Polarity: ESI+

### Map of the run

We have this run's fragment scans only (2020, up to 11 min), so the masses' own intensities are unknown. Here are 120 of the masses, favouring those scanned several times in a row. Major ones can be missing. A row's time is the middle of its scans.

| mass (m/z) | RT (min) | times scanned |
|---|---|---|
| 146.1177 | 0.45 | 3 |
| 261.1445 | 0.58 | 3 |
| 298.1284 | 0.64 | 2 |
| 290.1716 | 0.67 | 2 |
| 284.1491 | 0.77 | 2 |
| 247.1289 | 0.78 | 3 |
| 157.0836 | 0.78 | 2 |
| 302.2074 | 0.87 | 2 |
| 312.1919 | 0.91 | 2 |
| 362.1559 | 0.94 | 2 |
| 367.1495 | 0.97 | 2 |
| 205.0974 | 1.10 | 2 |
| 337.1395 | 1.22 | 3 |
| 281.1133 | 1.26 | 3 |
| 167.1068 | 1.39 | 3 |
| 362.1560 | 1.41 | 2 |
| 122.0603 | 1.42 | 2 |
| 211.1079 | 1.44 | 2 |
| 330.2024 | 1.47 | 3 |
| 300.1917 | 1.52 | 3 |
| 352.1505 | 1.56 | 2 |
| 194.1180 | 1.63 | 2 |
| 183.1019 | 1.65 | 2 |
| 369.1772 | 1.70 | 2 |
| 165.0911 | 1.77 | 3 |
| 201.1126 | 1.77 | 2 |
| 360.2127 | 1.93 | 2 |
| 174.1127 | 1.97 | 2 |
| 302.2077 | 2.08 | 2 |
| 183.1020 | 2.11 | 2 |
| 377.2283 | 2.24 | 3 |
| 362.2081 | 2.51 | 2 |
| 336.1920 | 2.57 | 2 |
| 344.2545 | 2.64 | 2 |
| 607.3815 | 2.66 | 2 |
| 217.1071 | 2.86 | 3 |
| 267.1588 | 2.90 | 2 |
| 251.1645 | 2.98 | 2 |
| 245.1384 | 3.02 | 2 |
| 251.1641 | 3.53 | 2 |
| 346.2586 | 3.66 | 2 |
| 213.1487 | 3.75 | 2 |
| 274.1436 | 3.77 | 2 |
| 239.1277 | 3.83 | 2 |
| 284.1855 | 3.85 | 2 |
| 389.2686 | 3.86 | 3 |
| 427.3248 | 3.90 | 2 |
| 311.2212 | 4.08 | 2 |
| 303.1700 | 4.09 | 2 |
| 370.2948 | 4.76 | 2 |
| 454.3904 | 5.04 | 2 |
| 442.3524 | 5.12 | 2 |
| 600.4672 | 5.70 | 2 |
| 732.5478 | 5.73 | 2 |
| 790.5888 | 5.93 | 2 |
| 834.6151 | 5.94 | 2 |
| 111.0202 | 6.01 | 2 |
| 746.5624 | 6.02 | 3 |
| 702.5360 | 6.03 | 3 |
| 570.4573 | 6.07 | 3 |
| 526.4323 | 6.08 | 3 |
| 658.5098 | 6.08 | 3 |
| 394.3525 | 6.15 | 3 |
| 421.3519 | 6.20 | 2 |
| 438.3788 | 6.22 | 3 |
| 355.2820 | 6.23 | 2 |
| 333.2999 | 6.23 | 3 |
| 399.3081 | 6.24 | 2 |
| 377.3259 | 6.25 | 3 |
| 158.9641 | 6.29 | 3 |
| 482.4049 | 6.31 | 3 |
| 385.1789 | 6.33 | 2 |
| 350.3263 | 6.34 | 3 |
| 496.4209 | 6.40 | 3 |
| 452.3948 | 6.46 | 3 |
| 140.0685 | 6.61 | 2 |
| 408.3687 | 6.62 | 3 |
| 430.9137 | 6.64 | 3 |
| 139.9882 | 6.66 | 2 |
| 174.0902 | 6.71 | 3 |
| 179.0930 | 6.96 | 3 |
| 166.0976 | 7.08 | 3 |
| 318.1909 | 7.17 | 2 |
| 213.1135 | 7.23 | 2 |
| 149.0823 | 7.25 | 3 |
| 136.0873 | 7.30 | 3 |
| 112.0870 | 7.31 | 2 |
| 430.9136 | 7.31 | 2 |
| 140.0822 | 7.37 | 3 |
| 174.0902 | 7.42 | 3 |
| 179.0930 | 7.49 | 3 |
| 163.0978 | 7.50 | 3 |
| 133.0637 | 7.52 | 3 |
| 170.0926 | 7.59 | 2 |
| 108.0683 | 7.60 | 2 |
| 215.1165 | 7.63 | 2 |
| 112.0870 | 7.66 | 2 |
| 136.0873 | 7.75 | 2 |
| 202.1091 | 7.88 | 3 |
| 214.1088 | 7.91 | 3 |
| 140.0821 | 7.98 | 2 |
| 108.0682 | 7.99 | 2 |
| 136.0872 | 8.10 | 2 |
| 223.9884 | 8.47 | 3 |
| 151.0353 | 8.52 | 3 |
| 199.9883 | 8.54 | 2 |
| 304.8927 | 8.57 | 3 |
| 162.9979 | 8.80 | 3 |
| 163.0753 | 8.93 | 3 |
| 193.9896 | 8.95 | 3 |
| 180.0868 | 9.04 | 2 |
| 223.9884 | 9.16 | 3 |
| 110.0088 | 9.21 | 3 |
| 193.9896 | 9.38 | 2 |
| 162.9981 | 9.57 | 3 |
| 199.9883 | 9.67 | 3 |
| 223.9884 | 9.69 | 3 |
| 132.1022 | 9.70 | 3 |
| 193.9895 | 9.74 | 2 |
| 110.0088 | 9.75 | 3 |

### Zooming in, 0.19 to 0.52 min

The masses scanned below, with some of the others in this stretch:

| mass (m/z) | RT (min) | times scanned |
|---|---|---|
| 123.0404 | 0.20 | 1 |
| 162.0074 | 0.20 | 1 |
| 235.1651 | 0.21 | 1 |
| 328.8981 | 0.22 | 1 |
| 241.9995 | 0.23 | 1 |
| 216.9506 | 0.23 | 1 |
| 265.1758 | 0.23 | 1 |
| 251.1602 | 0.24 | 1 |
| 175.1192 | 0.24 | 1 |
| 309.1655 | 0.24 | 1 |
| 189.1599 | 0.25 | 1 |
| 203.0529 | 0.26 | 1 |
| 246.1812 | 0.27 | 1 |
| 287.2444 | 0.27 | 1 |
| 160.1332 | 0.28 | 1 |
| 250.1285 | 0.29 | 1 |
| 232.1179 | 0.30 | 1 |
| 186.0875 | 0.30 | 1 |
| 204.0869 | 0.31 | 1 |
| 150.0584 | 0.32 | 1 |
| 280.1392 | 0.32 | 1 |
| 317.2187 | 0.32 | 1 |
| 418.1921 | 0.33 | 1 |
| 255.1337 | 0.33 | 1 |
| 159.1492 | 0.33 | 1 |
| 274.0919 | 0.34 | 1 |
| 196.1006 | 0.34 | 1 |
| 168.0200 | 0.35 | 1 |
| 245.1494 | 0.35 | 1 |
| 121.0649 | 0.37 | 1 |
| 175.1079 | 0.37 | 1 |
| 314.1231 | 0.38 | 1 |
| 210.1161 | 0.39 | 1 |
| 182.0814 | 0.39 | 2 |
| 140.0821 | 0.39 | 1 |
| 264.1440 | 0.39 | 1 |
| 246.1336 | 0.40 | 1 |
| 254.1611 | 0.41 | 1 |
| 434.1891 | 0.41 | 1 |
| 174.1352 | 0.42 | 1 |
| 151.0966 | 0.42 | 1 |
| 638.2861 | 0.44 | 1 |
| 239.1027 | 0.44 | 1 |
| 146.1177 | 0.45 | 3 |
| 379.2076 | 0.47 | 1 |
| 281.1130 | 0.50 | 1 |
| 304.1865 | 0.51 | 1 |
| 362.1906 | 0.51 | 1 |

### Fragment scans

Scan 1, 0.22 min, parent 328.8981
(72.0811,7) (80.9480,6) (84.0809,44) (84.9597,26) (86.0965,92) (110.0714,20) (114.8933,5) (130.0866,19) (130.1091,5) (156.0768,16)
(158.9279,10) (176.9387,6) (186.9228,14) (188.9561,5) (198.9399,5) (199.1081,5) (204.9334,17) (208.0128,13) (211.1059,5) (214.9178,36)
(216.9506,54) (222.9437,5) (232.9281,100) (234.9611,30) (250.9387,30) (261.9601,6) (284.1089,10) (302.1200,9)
Fragments with one fitting formula: 110.0714 C5H8N3+, 86.0965 C5H12N+, 84.0809 C5H10N+, 72.0811 C4H10N+. Often a marker: 110.0714 (histidine immonium), 86.0965 (leucine or isoleucine immonium), 84.0809 (lysine or pipecolate immonium); isomers are possible.

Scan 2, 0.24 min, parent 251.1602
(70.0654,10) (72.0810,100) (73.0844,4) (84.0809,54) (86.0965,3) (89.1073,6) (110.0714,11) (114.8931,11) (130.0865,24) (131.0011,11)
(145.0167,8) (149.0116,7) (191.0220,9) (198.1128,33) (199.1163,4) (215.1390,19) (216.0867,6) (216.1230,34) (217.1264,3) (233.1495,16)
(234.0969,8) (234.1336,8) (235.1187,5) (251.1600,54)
C10H23N2O5+; most likely C10H22N2O5 as [M+H]+. No structure assigned. (p = 0.99).
Assigned peaks:
- 70.0654 C4H8N+
- 72.0810 C4H10N+
- 84.0809 C5H10N+
- 89.1073 C4H13N2+
- 130.0865 C6H12NO2+
- 198.1128 C10H16NO3+ loss of 2 H2O + NH3
- 215.1390 C10H19N2O3+ loss of 2 H2O
- 216.1230 C10H18NO4+ loss of H2O + NH3
- 233.1495 C10H21N2O4+ loss of H2O
- 234.1336 C10H20NO5+ loss of NH3
- 251.1600 precursor

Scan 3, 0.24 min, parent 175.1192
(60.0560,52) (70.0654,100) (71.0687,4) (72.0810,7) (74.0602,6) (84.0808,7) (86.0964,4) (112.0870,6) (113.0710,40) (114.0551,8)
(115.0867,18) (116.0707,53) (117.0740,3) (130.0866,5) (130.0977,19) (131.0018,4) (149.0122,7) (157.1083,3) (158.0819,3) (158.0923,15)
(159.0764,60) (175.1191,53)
Ion formula C6H15N4O2+; adduct and structure open. May be an in-source fragment. (p = 1.00).
Assigned peaks:
- 70.0654 C4H8N+
- 72.0810 C4H10N+
- 74.0602 C3H8NO+
- 84.0808 C5H10N+ loss of CH5N3O2
- 112.0870 C5H10N3+ loss of CH5NO2
- 113.0710 C5H9N2O+ loss of CH6N2O
- 114.0551 C5H8NO2+ loss of CH7N3
- 115.0867 C5H11N2O+ loss of CH4N2O
- 116.0707 C5H10NO2+ loss of CH5N3
- 130.0977 C5H12N3O+ loss of CH3NO
- 158.0923 C6H12N3O2+ loss of NH3
- 175.1191 precursor

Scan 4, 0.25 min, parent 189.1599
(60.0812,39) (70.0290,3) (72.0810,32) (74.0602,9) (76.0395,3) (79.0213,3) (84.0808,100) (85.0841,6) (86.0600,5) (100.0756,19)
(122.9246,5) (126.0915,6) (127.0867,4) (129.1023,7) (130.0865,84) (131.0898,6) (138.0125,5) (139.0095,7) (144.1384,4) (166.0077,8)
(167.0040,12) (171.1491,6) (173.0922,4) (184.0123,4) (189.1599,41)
[M+H]+ of C9H20N2O2. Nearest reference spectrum Nepsilon,nepsilon,nepsilon-trimethyllysine, C[N+](C)(C)CCCCC(N)C(=O)[O-]; the fit is partial, so an isomer is as likely.
Assigned peaks:
- 60.0812 C3H10N+
- 84.0808 C5H10N+
- 130.0865 C6H12NO2+ loss of C3H9N
- 144.1384 C8H18NO+ loss of CH3NO
- 189.1599 precursor

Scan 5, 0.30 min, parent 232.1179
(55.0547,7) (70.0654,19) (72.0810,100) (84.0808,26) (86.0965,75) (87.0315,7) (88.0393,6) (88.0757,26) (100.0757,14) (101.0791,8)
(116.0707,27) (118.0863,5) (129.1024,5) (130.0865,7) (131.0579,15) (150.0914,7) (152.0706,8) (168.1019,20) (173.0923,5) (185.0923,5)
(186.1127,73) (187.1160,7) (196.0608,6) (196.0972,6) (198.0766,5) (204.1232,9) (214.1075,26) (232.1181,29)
Ion formula C10H18NO5+; adduct and structure open. (p = 0.99). Likely class: Carboxylic acids and derivatives.
Assigned peaks:
- 55.0547 C4H7+
- 70.0654 C4H8N+
- 72.0810 C4H10N+
- 84.0808 C5H10N+
- 86.0965 C5H12N+
- 88.0393 C3H6NO2+
- 88.0757 C4H10NO+
- 100.0757 C5H10NO+
- 116.0707 C5H10NO2+
- 118.0863 C5H12NO2+
- 130.0865 C6H12NO2+
- 150.0914 C9H12NO+
- 152.0706 C8H10NO2+
- 168.1019 C9H14NO2+ loss of CH2O2 + H2O
- 186.1127 C9H16NO3+ loss of CH2O2
- 196.0972 C10H14NO3+ loss of 2 H2O
- 198.0766 C9H12NO4+
- 204.1232 C9H18NO4+ loss of CO
- 214.1075 C10H16NO4+ loss of H2O
- 232.1181 precursor

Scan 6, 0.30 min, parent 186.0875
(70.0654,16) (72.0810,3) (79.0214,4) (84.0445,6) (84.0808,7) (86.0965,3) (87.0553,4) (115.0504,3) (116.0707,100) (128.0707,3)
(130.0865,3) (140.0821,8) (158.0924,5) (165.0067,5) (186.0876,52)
Tentative composition C7H12N3O3+. (p = 0.81).
Assigned peaks:
- 70.0654 C4H8N+
- 84.0445 C4H6NO+
- 84.0808 C5H10N+
- 116.0707 C5H10NO2+ loss of C2H2N2O
- 140.0821 C6H10N3O+ loss of CH2O2
- 158.0924 C6H12N3O2+ loss of CO
- 186.0876 precursor

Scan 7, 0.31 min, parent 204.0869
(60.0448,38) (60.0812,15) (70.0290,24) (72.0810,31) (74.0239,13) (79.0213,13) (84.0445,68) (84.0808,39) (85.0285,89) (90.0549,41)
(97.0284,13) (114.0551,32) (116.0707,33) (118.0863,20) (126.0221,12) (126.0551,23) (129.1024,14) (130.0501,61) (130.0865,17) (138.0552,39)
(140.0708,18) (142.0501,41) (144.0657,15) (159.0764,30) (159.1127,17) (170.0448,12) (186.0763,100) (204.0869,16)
Ion formula C8H14NO5+; adduct and structure open. (p = 1.00).
Assigned peaks:
- 60.0448 C2H6NO+
- 60.0812 C3H10N+
- 70.0290 C3H4NO+
- 72.0810 C4H10N+
- 74.0239 C2H4NO2+
- 84.0445 C4H6NO+
- 84.0808 C5H10N+
- 85.0285 C4H5O2+
- 90.0549 C3H8NO2+
- 97.0284 C5H5O2+
- 114.0551 C5H8NO2+ loss of C3H6O3
- 116.0707 C5H10NO2+ loss of C3H4O3
- 118.0863 C5H12NO2+ loss of C3H2O3
- 126.0551 C6H8NO2+ loss of C2H6O3
- 130.0501 C5H8NO3+ loss of C3H6O2
- 130.0865 C6H12NO2+ loss of C2H2O3
- 138.0552 C7H8NO2+
- 140.0708 C7H10NO2+ loss of CH2O2 + H2O
- 142.0501 C6H8NO3+ loss of C2H6O2
- 144.0657 C6H10NO3+ loss of C2H4O2
- 170.0448 C7H8NO4+
- 186.0763 C8H12NO4+ loss of H2O
- 204.0869 precursor

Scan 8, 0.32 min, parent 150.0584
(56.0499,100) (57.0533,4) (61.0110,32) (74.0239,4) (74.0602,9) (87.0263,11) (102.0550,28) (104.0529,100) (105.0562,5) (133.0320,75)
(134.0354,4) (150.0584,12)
Methionine, C5H11NO2S, [M+H]+, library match (level 2). SMILES CSCCC(N)C(=O)O.
Assigned peaks:
- 56.0499 C3H6N+ loss of C2H6O2S
- 61.0110 C2H5S+ loss of C3H7NO2
- 74.0239 C2H4NO2+ loss of C3H8S
- 74.0602 C3H8NO+ loss of C2H4OS
- 87.0263 C4H7S+ loss of CH5NO2
- 102.0550 C4H8NO2+ loss of CH4S
- 104.0529 C4H10NS+ loss of CH2O2
- 133.0320 C5H9O2S+ loss of NH3
- 150.0584 precursor

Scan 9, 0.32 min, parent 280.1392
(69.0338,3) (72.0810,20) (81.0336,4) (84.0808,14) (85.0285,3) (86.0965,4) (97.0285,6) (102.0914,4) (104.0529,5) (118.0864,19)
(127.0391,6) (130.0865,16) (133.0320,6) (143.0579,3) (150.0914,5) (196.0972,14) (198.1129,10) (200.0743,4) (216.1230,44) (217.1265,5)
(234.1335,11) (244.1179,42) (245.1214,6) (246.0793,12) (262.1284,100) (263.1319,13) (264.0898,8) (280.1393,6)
C11H22NO7+; most likely C11H21NO7 as [M+H]+. No structure assigned. (p = 0.97). Likely class: Carboxylic acids and derivatives.
Assigned peaks:
- 72.0810 C4H10N+
- 81.0336 C5H5O+
- 84.0808 C5H10N+
- 97.0285 C5H5O2+
- 102.0914 C5H12NO+
- 118.0864 C5H12NO2+
- 127.0391 C6H7O3+
- 130.0865 C6H12NO2+
- 150.0914 C9H12NO+
- 196.0972 C10H14NO3+
- 198.1129 C10H16NO3+
- 216.1230 C10H18NO4+ loss of CH2O2 + H2O
- 234.1335 C10H20NO5+ loss of CH2O2
- 244.1179 C11H18NO5+ loss of 2 H2O
- 262.1284 C11H20NO6+ loss of H2O
- 280.1393 precursor
Chance of each structure for C11H21NO7 [M+H]+:
- CC(C)C(NCC(=O)C(O)C(O)C(O)CO)C(=O)O: 12%
- N-(1-Deoxy-1-fructosyl)valine, CC(C)C(NCC1(O)OC(CO)C(O)C1O)C(=O)O: 8%
- N-(1-deoxy-fructopyranos-1-yl)-valine betaine, CC(C)C(NCC1(O)OCC(O)C(O)C1O)C(=O)O: 6%
- CC(C)C(NC(C=O)C(O)C(O)C(O)CO)C(=O)O: 5%
- something else: 69%

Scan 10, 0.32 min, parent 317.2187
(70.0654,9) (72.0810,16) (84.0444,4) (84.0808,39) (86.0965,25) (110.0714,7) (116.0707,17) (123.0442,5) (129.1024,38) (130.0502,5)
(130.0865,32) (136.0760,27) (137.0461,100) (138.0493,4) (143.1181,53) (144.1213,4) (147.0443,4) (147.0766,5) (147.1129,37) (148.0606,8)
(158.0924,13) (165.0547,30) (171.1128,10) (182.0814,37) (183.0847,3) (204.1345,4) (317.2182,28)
C14H29N4O4+; most likely C14H28N4O4 as [M+H]+. No structure assigned. (p = 1.00). Likely class: Polypeptides.
Assigned peaks:
- 70.0654 C4H8N+
- 72.0810 C4H10N+
- 84.0808 C5H10N+
- 86.0965 C5H12N+
- 110.0714 C5H8N3+
- 116.0707 C5H10NO2+
- 123.0442 C7H7O2+
- 129.1024 C6H13N2O+
- 130.0502 C5H8NO3+
- 130.0865 C6H12NO2+
- 136.0760 C8H10NO+
- 137.0461 C5H5N4O+
- 143.1181 C7H15N2O+
- 147.0443 C9H7O2+
- 147.0766 C5H11N2O3+
- 147.1129 C6H15N2O2+
- 148.0606 C5H10NO4+
- 158.0924 C6H12N3O2+
- 165.0547 C9H9O3+
- 171.1128 C8H15N2O2+
- 317.2182 precursor
Chance of each structure for C14H28N4O4 [M+H]+:
- glycylisoleucyllysine, CCC(C)C(NC(=O)CN)C(=O)NC(CCCCN)C(=O)O: 6%
- leucylglycyllysine, CC(C)CC(N)C(=O)NCC(=O)NC(CCCCN)C(=O)O: 3%
- isoleucylglycyllysine, CCC(C)C(N)C(=O)NCC(=O)NC(CCCCN)C(=O)O: 3%
- something else: 88%

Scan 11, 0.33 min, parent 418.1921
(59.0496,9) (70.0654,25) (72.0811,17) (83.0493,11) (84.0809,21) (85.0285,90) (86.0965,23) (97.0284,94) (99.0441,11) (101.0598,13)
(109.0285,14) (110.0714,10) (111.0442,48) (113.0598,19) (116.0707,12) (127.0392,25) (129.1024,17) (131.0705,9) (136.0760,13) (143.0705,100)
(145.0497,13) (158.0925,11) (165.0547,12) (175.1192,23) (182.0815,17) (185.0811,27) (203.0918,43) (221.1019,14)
Ion formula C15H32NO12+; adduct and structure open. (p = 0.95).
Assigned peaks:
- 59.0496 C3H7O+
- 83.0493 C5H7O+
- 85.0285 C4H5O2+
- 97.0284 C5H5O2+
- 99.0441 C5H7O2+
- 101.0598 C5H9O2+
- 109.0285 C6H5O2+
- 111.0442 C6H7O2+
- 113.0598 C6H9O2+
- 127.0392 C6H7O3+
- 131.0705 C6H11O3+
- 143.0705 C7H11O3+
- 145.0497 C6H9O4+
- 165.0547 C9H9O3+
- 182.0815 C9H12NO3+
- 185.0811 C9H13O4+
- 203.0918 C9H15O5+
- 221.1019 C9H17O6+

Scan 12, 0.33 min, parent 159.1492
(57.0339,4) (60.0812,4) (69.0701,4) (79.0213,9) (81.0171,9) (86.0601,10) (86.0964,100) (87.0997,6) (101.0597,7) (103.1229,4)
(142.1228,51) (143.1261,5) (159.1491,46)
C8H18N2O, seen as [M+H]+. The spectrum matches C3:0 Cadaverine, CCC(=O)NCCCCCN (MSI level 2). No standard was run, so an isomer is possible.
Assigned peaks:
- 57.0339 C3H5O+
- 60.0812 C3H10N+ loss of C5H9NO
- 69.0701 C5H9+ loss of C3H10N2O
- 86.0601 C4H8NO+ (*CNC(=O)CC)
- 86.0964 C5H12N+ (*CCCCCN)
- 103.1229 C5H15N2+ (*NCCCCCN)
- 142.1228 C8H16NO+ loss of NH3
- 159.1491 precursor

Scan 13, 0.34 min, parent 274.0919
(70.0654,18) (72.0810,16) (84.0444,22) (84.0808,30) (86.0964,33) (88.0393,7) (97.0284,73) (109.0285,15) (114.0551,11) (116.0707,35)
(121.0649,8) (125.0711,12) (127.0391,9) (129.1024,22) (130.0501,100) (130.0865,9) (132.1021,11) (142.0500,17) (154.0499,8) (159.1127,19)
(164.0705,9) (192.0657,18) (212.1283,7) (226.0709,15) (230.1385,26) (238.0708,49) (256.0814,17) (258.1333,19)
Tentative composition C11H16NO7+. (p = 0.74).
Assigned peaks:
- 70.0654 C4H8N+
- 72.0810 C4H10N+
- 84.0444 C4H6NO+
- 84.0808 C5H10N+
- 86.0964 C5H12N+
- 88.0393 C3H6NO2+
- 97.0284 C5H5O2+
- 109.0285 C6H5O2+
- 114.0551 C5H8NO2+
- 116.0707 C5H10NO2+
- 121.0649 C8H9O+
- 127.0391 C6H7O3+
- 130.0501 C5H8NO3+
- 130.0865 C6H12NO2+
- 142.0500 C6H8NO3+
- 154.0499 C7H8NO3+
- 164.0705 C9H10NO2+
- 192.0657 C10H10NO3+
- 226.0709 C10H12NO5+ loss of CH4O2
- 238.0708 C11H12NO5+ loss of 2 H2O
- 256.0814 C11H14NO6+ loss of H2O

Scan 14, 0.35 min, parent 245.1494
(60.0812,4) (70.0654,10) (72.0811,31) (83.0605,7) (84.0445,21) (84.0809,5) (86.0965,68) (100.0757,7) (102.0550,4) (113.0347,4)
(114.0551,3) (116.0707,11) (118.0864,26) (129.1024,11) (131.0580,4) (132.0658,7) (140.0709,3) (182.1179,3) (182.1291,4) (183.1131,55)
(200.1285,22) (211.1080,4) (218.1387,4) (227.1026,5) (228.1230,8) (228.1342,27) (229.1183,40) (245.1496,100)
C11H21N2O4+; most likely C11H20N2O4 as [M+H]+. No structure assigned. (p = 0.74). Likely class: Carboxylic acids and derivatives.
Assigned peaks:
- 60.0812 C3H10N+
- 70.0654 C4H8N+
- 72.0811 C4H10N+
- 83.0605 C4H7N2+
- 84.0445 C4H6NO+
- 84.0809 C5H10N+
- 86.0965 C5H12N+
- 100.0757 C5H10NO+
- 102.0550 C4H8NO2+
- 113.0347 C4H5N2O2+
- 114.0551 C5H8NO2+
- 116.0707 C5H10NO2+
- 118.0864 C5H12NO2+
- 129.1024 C6H13N2O+
- 132.0658 C5H10NO3+
- 140.0709 C7H10NO2+
- 182.1179 C10H16NO2+ loss of CH5NO2
- 183.1131 C9H15N2O2+ loss of C2H6O2
- 200.1285 C10H18NO3+ loss of CH3NO
- 211.1080 C10H15N2O3+
- 218.1387 C10H20NO4+ loss of HCN
- 228.1230 C11H18NO4+ loss of NH3
- 229.1183 C10H17N2O4+ loss of CH4
- 245.1496 precursor

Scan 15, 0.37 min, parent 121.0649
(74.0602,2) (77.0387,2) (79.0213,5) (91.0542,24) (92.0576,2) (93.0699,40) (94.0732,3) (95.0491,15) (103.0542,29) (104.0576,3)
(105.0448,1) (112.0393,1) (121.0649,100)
Ion formula C8H9O+; adduct and structure open. (p = 1.00).
Assigned peaks:
- 77.0387 C6H5+ loss of C2H4O
- 91.0542 C7H7+ loss of CH2O
- 93.0699 C7H9+ loss of CO
- 95.0491 C6H7O+ loss of C2H2
- 103.0542 C8H7+ loss of H2O
- 121.0649 precursor

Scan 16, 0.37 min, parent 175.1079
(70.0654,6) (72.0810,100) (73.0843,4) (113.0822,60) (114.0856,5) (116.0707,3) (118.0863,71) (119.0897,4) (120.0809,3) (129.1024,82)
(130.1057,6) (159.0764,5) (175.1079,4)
Neutral formula C7H14N2O3 ([M+H]+); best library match Gly-Val, SMILES CC(C)C(NC(=O)CN)C(=O)O.
Assigned peaks:
- 70.0654 C4H8N+
- 72.0810 C4H10N+ valine immonium
- 116.0707 C5H10NO2+ (*NC(C(=O)O)C(C)C)
- 118.0863 C5H12NO2+ (*NC(C(=O)O)C(C)C)
- 129.1024 C6H13N2O+ loss of CH2O2
- 159.0764 C6H11N2O3+ loss of CH4
- 175.1079 precursor

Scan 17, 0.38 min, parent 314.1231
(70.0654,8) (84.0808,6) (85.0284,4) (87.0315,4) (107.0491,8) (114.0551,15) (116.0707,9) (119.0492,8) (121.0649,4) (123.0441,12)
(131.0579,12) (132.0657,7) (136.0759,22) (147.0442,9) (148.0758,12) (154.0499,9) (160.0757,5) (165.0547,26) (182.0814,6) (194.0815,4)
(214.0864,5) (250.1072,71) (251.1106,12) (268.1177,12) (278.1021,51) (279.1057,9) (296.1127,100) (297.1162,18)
C14H20NO7+; most likely C14H19NO7 as [M+H]+. No structure assigned. (p = 1.00).
Assigned peaks:
- 70.0654 C4H8N+
- 84.0808 C5H10N+
- 107.0491 C7H7O+
- 114.0551 C5H8NO2+
- 116.0707 C5H10NO2+
- 119.0492 C8H7O+
- 123.0441 C7H7O2+
- 132.0657 C5H10NO3+
- 136.0759 C8H10NO+
- 147.0442 C9H7O2+
- 148.0758 C9H10NO+
- 154.0499 C7H8NO3+
- 160.0757 C10H10NO+
- 165.0547 C9H9O3+
- 182.0814 C9H12NO3+
- 194.0815 C10H12NO3+
- 214.0864 C13H12NO2+
- 250.1072 C13H16NO4+ loss of CH2O2 + H2O
- 268.1177 C13H18NO5+ loss of CH2O2
- 278.1021 C14H16NO5+ loss of 2 H2O
- 296.1127 C14H18NO6+ loss of H2O
Chance of each structure for C14H19NO7 [M+H]+:
- O=C(O)C(Cc1ccc(O)cc1)NCC1(O)OCC(O)C1O (in silico): 13%
- O=C(O)C(Cc1ccc(O)cc1)NCC(=O)C(O)C(O)CO (in silico): 6%
- something else: 81%

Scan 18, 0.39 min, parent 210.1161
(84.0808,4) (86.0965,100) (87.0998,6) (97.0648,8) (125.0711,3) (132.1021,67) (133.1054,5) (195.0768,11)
Formula candidates: C8H20NO3S+, score 0.54. The first would be C8H19NO3S as [M+H]+. Under C8H20NO3S+: fragments: 132.1021 C6H14NO2+, 97.0648 C6H9O+, 86.0965 C5H12N+.

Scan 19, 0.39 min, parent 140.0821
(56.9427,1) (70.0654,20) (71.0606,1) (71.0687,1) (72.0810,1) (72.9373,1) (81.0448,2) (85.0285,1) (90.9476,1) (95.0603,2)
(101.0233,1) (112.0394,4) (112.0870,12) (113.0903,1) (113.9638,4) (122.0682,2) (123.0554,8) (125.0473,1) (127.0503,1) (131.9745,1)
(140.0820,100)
C6H10N3O+; most likely C6H9N3O as [M+H]+. No structure assigned. (p = 0.78).
Assigned peaks:
- 70.0654 C4H8N+ loss of C2H2N2O
- 71.0606 C3H7N2+ loss of C3H3NO
- 72.0810 C4H10N+ loss of C2N2O
- 81.0448 C4H5N2+ loss of C2H5NO
- 95.0603 C5H7N2+ loss of CH3NO
- 112.0870 C5H10N3+ loss of CO
- 123.0554 C6H7N2O+ loss of NH3
- 140.0820 precursor

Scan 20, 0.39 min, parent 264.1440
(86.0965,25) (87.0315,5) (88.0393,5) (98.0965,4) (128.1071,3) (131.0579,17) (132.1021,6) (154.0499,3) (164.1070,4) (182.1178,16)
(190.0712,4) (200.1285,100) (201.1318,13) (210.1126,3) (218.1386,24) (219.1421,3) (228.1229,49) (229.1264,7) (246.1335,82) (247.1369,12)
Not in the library, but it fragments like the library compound (CC(C)CC(NC(C=O)C(O)C(O)C(O)CO)C(=O)O) offset by -30.0106 = -CH2O. So [M+H]+ of C11H21NO6. Treat the relationship as a lead only.
Assigned peaks:
- 86.0965 C5H12N+
- 88.0393 C3H6NO2+
- 98.0965 C6H12N+
- 128.1071 C7H14NO+
- 132.1021 C6H14NO2+
- 164.1070 C10H14NO+
- 182.1178 C10H16NO2+
- 190.0712 C7H12NO5+ loss of C4H10O
- 200.1285 C10H18NO3+ loss of CH2O2 + H2O
- 210.1126 C11H16NO3+ loss of 3 H2O
- 218.1386 C10H20NO4+ loss of CH2O2
- 228.1229 C11H18NO4+ loss of 2 H2O
- 246.1335 C11H20NO5+ loss of H2O

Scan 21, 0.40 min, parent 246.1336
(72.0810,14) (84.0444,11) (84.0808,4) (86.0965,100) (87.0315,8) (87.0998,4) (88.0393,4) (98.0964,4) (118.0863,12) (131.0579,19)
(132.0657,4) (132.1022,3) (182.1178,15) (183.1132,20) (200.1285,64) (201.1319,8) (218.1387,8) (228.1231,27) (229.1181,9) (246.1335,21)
Elutes with scan 20, and the two masses fit one molecule, C11H21NO6, as [M+H]+ there and [M+H-H2O]+ here. So this ion is probably C11H20NO5+.
Assigned peaks:
- 72.0810 C4H10N+
- 84.0444 C4H6NO+
- 86.0965 C5H12N+
- 88.0393 C3H6NO2+
- 98.0964 C6H12N+
- 118.0863 C5H12NO2+
- 182.1178 C10H16NO2+ loss of CH2O2 + H2O
- 200.1285 C10H18NO3+ loss of CH2O2
- 218.1387 C10H20NO4+ loss of CO
- 228.1231 C11H18NO4+ loss of H2O
- 246.1335 precursor

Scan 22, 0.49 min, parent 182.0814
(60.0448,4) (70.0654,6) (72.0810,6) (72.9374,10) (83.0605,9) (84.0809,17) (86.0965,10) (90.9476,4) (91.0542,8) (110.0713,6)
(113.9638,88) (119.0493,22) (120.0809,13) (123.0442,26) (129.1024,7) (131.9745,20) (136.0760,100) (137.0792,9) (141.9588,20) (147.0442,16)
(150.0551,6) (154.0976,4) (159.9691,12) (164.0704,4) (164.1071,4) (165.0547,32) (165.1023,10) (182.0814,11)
Ion formula C9H12NO3+; adduct and structure open. May be an in-source fragment. (p = 1.00).
Assigned peaks:
- 70.0654 C4H8N+
- 84.0809 C5H10N+ loss of C4H2O3
- 91.0542 C7H7+ loss of C2H5NO3
- 119.0493 C8H7O+ loss of CH5NO2
- 120.0809 C8H10N+ loss of CH2O3
- 123.0442 C7H7O2+ loss of C2H5NO
- 136.0760 C8H10NO+ loss of CH2O2
- 147.0442 C9H7O2+ loss of H2O + NH3
- 150.0551 C8H8NO2+ loss of CH4O
- 165.0547 C9H9O3+ loss of NH3
- 182.0814 precursor

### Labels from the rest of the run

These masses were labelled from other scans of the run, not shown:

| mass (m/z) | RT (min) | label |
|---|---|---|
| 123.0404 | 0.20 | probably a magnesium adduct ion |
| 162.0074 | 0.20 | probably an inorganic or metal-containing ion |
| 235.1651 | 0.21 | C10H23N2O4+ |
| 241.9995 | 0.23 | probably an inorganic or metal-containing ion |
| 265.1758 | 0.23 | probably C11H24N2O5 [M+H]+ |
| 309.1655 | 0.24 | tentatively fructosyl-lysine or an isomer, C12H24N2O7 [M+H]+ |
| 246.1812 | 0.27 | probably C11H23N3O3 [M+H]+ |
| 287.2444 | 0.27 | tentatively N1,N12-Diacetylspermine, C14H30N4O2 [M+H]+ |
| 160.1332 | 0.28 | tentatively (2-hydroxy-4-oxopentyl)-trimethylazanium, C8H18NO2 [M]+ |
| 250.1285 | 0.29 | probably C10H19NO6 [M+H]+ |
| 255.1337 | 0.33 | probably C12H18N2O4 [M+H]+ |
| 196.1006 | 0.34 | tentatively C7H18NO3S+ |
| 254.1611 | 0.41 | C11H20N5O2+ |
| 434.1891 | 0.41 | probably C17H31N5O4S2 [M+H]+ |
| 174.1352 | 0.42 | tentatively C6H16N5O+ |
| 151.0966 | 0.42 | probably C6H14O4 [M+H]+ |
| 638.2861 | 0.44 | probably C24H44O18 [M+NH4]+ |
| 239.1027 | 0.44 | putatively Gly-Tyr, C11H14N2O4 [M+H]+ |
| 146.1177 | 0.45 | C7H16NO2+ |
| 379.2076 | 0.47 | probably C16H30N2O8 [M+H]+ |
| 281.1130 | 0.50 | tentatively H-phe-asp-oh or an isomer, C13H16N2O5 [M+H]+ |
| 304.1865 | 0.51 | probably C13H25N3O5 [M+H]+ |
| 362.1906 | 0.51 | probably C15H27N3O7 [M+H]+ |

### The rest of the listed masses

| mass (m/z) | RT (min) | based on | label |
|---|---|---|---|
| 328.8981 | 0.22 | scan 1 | unknown |
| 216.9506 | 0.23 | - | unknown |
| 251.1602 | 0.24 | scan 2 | probably C10H22N2O5 [M+H]+ |
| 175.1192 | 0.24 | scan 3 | C6H15N4O2+ |
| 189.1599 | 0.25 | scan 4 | tentatively Nepsilon,nepsilon,nepsilon-trimethyllysine or an isomer, C9H20N2O2 [M+H]+ |
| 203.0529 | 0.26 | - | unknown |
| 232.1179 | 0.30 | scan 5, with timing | probably [M+H-H2O]+ of the molecule that gives 250.1285 (C10H19NO6) |
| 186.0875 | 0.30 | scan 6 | tentatively C7H12N3O3+ |
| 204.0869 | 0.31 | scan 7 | C8H14NO5+ |
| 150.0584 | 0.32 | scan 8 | putatively Methionine, C5H11NO2S [M+H]+ |
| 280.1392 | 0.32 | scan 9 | probably C11H21NO7 [M+H]+ |
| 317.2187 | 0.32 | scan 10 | probably C14H28N4O4 [M+H]+ |
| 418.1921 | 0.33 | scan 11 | C15H32NO12+ |
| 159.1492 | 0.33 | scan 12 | putatively C3:0 Cadaverine, C8H18N2O [M+H]+ |
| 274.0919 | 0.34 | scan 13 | tentatively C11H16NO7+ |
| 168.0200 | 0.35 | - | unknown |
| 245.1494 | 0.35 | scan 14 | probably C11H20N2O4 [M+H]+ |
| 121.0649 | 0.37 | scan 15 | C8H9O+ |
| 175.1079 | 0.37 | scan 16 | putatively Gly-Val, C7H14N2O3 [M+H]+ |
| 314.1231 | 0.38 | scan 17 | probably C14H19NO7 [M+H]+ |
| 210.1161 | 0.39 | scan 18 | unknown |
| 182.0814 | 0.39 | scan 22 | C9H12NO3+ |
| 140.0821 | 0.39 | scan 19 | probably C6H9N3O [M+H]+ |
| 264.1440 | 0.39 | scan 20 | probably C11H21NO6 [M+H]+ |
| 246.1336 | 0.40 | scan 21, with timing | probably [M+H-H2O]+ of the molecule that gives 264.1440 (C11H21NO6) |

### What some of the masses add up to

- At 0.29 min, 2 masses probably come from one molecule, C10H19NO6: 250.1285 [M+H]+ and 232.1179 [M+H-H2O]+.
- At 0.39 min, 2 masses probably come from one molecule, C11H21NO6: 264.1440 [M+H]+ and 246.1336 [M+H-H2O]+.